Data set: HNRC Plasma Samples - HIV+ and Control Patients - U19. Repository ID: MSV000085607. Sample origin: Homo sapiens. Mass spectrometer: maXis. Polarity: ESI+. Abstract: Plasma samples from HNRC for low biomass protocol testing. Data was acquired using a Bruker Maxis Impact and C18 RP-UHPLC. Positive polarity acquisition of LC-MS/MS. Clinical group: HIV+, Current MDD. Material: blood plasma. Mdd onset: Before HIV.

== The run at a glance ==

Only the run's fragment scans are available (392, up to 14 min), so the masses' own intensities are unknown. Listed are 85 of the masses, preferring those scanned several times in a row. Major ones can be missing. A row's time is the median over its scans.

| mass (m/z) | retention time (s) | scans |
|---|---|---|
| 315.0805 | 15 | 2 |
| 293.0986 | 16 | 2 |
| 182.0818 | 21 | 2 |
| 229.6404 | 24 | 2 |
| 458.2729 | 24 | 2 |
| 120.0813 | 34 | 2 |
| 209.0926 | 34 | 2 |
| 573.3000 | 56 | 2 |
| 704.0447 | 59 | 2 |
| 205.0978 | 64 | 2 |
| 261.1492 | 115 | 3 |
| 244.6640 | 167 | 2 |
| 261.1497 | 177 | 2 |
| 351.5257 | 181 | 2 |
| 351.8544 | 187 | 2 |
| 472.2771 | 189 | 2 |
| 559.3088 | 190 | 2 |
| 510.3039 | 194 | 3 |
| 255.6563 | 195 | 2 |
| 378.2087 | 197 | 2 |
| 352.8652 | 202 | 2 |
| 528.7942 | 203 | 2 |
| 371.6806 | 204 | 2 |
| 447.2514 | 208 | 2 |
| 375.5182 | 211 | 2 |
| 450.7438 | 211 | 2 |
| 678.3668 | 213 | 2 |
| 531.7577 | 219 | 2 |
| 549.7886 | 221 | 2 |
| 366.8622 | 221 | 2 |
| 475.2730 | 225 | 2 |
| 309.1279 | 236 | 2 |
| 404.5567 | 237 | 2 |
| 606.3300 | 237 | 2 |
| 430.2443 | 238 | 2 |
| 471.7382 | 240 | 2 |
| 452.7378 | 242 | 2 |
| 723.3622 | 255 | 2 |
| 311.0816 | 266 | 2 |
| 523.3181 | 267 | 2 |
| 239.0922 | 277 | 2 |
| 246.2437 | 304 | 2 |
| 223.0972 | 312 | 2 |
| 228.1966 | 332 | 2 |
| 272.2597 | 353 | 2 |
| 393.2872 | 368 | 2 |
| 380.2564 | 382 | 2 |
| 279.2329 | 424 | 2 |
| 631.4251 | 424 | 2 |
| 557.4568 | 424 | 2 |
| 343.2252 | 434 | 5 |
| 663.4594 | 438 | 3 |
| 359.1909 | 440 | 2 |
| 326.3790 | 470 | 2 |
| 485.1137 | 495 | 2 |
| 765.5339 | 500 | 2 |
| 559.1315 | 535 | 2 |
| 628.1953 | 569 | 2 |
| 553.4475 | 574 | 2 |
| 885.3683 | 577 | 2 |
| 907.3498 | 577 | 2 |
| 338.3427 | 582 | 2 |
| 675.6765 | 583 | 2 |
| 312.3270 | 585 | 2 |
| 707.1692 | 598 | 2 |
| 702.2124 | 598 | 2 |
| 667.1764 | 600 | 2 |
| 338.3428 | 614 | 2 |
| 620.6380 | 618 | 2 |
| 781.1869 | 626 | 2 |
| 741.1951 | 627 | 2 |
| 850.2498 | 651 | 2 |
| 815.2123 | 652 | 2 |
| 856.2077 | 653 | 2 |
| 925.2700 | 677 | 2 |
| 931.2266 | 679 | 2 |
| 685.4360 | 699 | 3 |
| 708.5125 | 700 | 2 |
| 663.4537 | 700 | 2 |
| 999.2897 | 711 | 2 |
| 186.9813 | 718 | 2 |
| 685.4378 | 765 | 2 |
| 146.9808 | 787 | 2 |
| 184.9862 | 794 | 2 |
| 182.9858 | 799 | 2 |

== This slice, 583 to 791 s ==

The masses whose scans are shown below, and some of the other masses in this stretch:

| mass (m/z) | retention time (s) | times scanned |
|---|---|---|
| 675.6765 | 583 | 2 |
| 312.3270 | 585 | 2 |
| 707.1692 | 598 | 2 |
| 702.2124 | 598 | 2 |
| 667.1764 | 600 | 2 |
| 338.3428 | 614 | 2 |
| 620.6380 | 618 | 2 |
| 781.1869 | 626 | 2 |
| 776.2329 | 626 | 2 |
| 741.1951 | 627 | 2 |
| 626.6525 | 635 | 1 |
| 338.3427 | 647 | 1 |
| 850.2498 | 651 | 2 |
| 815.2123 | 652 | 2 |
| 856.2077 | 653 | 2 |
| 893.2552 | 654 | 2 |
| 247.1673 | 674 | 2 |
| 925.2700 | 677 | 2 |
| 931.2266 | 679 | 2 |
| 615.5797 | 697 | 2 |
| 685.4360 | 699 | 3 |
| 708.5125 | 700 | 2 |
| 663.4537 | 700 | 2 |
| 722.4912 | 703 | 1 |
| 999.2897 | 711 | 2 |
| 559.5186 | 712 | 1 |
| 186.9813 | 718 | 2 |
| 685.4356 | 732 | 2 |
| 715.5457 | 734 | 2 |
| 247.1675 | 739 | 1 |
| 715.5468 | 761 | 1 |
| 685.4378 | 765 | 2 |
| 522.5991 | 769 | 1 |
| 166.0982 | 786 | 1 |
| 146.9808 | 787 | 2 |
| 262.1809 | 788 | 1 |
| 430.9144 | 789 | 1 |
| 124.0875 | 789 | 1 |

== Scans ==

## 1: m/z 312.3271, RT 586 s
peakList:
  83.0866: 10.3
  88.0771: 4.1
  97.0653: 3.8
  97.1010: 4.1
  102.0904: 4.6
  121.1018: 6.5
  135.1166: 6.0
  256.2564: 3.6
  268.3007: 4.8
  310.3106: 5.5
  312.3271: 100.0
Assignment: Assigned ions: 135.1166 C10H15+, 121.1018 C9H13+, 83.0866 C6H11+. Composition C20H42NO+; not identified further.
Possible structures for C20H41NO [M+H]+ (probability): Icosanamide, CCCCCCCCCCCCCCCCCCCC(N)=O, p=0.13; N-octadecylacetamide, CCCCCCCCCCCCCCCCCCNC(C)=O, p=0.04; 2-(octadec-1-enylamino)ethanol, CCCCCCCCCCCCCCCCC=CNCCO, p=0.04; other, p=0.79

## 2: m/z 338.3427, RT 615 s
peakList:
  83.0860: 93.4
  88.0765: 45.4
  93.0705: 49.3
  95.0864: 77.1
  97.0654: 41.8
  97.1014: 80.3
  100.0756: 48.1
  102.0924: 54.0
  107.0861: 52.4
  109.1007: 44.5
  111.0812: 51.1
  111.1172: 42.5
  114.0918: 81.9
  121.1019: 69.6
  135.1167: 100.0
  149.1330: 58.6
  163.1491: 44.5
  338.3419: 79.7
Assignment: Fragments: 135.1167 C10H15+, 121.1019 C9H13+, 114.0918 C6H12NO+, 97.1014 C7H13+, 95.0864 C7H11+, 83.0860 C6H11+. C22H44NO+; most likely C22H43NO as [M+H]+. No structure assigned. Class: Fatty Acyls.

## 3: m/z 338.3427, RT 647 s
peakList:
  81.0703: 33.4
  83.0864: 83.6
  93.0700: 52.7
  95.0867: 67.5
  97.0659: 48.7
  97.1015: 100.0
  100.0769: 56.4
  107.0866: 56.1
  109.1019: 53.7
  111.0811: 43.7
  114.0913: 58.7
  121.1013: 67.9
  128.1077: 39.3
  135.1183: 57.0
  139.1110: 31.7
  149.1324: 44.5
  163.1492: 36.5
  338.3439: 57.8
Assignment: Assigned ions: 97.1015 C7H13+, 83.0864 C6H11+. C22H44NO+; most likely C22H43NO as [M+H]+. No structure assigned. Class: Fatty Acyls.

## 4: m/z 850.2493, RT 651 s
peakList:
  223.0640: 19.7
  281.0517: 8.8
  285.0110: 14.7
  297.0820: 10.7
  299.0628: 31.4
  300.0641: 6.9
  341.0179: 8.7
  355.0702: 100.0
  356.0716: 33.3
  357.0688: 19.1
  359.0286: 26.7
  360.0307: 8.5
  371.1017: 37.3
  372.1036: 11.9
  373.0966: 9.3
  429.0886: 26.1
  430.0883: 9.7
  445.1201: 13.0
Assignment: Reads as siloxane background ion.

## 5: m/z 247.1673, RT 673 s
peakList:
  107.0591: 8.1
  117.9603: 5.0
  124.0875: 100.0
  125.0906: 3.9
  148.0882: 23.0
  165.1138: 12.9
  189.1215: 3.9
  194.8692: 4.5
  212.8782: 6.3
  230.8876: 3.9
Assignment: Peaks explained: 148.0882 C8H10N3+, 124.0875 C6H10N3+. Ion formula probably C12H19N6+.

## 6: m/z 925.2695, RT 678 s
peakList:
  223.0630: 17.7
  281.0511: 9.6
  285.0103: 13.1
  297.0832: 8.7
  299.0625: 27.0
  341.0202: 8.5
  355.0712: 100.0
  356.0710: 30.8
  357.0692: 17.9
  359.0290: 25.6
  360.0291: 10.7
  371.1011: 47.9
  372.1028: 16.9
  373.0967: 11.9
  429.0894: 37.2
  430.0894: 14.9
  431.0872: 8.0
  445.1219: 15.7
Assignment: Reads as siloxane background ion.

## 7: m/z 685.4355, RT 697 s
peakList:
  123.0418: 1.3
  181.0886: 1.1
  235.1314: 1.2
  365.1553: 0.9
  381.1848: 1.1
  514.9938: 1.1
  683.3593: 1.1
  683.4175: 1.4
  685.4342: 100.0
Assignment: Ion formula probably C42H63NaO4P+. This ion alone may not settle the call.

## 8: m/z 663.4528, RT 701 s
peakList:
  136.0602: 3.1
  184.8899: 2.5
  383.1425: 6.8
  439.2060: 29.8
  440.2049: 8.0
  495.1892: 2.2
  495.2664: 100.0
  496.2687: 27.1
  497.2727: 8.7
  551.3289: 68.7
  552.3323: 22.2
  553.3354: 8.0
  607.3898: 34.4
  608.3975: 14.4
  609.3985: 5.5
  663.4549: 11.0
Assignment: Assigned ions: 551.3289 C34H48O4P+, 495.2664 C30H40O4P+. Putatively Tris(2,4-di-tert-butylphenyl)phosphate (C42H63O4P, [M+H]+): CC(C)(C)c1ccc(OP(=O)(Oc2ccc(C(C)(C)C)cc2C(C)(C)C)Oc2ccc(C(C)(C)C)cc2C(C)(C)C)c(C(C)(C)C)c1. (Organic acids and derivatives / Organic phosphoric acids and derivatives)

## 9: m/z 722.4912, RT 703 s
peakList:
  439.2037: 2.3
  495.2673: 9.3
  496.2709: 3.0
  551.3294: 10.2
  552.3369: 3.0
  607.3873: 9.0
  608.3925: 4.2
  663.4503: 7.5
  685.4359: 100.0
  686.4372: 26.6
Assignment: Unassigned.

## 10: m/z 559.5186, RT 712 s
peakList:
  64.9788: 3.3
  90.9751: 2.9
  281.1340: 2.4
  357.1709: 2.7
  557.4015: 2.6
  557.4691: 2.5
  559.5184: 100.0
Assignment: Composition C34H68N2NaO2+; not identified further. This ion alone may not settle the call.

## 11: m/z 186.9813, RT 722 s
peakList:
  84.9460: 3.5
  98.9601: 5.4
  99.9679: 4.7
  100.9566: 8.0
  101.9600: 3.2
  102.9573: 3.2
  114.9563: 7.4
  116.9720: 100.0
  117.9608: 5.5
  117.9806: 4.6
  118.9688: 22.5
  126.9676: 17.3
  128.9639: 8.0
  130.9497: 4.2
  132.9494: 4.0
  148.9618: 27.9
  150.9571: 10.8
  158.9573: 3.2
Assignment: Reads as inorganic or metal-containing ion.

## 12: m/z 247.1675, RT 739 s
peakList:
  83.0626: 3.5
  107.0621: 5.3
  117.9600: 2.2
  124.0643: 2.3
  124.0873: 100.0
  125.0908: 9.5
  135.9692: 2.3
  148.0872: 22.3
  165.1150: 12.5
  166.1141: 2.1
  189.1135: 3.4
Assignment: Ion formula probably C12H19N6+. This spectrum alone may not be enough to confirm it.

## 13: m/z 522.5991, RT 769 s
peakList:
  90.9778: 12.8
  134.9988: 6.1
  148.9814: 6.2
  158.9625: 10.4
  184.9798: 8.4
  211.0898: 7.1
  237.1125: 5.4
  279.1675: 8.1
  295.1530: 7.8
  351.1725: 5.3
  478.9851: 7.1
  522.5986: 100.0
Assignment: Ion formula probably C36H76N+.

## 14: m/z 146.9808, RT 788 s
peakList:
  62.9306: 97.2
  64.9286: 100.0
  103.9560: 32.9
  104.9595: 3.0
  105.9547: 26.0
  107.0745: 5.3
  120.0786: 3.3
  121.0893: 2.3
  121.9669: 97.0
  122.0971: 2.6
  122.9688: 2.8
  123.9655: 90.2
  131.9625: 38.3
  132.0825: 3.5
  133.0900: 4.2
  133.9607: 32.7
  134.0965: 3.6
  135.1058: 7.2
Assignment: Reads as inorganic or metal-containing ion.

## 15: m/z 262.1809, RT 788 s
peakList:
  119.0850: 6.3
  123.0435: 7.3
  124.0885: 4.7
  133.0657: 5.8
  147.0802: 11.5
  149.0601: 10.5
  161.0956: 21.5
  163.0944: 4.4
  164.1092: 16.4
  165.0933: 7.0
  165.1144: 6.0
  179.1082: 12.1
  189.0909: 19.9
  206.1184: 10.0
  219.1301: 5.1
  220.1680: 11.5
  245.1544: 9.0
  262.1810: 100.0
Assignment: Composition C16H24NO2+; not identified further. This scan alone may not settle the call.

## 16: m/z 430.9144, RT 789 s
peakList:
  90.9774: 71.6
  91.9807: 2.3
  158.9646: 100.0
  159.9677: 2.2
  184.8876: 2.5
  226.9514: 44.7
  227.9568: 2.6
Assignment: Reads as salt cluster ion.

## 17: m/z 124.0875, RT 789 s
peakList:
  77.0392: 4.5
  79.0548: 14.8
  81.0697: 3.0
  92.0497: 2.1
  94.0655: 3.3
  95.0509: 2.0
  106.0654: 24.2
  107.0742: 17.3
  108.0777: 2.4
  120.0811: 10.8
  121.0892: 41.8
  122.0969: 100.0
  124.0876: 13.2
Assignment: Ion formula probably C6H10N3+. This scan alone may not settle the call. Much of the strong signal is not assigned to this ion.

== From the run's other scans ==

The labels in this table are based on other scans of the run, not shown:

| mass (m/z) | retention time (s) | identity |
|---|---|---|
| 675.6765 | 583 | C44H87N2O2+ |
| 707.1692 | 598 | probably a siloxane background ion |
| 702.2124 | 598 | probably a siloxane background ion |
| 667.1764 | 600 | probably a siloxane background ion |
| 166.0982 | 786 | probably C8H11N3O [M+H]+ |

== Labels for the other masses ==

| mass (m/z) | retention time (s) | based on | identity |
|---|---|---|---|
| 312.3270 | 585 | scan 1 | C20H42NO+ |
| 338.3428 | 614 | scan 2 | probably C22H43NO [M+H]+ |
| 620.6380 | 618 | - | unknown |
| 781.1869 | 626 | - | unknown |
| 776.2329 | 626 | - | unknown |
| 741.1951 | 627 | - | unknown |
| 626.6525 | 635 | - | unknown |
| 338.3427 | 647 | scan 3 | probably C22H43NO [M+H]+ |
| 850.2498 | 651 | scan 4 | probably a siloxane background ion |
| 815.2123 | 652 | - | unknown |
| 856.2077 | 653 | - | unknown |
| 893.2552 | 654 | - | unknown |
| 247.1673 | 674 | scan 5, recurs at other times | tentatively C12H19N6+ (perhaps background, or a peak's tail) |
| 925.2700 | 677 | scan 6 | probably a siloxane background ion |
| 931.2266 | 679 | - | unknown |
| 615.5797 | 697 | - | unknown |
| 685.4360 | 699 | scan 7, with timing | probably [M+Na]+ of the molecule that gives 663.4537 (putatively Tris(2,4-di-tert-butylphenyl)phosphate), usually a lab contaminant |
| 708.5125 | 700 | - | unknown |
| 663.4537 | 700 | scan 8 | putatively Tris(2,4-di-tert-butylphenyl)phosphate, C42H63O4P [M+H]+, usually a lab contaminant |
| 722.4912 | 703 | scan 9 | unknown |
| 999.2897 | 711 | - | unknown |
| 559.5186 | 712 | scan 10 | probably C34H68N2NaO2+ |
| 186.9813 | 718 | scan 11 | probably an inorganic or metal-containing ion |
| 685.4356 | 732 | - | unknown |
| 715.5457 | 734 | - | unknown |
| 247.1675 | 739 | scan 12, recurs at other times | tentatively C12H19N6+ (perhaps background, or a peak's tail) |
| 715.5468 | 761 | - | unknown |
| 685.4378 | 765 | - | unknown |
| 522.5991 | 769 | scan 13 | tentatively C36H76N+ |
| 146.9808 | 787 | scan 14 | probably an inorganic or metal-containing ion |
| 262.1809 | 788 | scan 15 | probably C16H24NO2+ |
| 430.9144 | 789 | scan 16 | probably a salt cluster ion |
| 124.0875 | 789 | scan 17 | tentatively C6H10N3+ (the spectrum may be mixed) |

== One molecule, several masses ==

- At 700 s, 2 masses probably come from one molecule, putatively Tris(2,4-di-tert-butylphenyl)phosphate (C42H63O4P), usually a lab contaminant: 663.4537 [M+H]+ and 685.4360 [M+Na]+.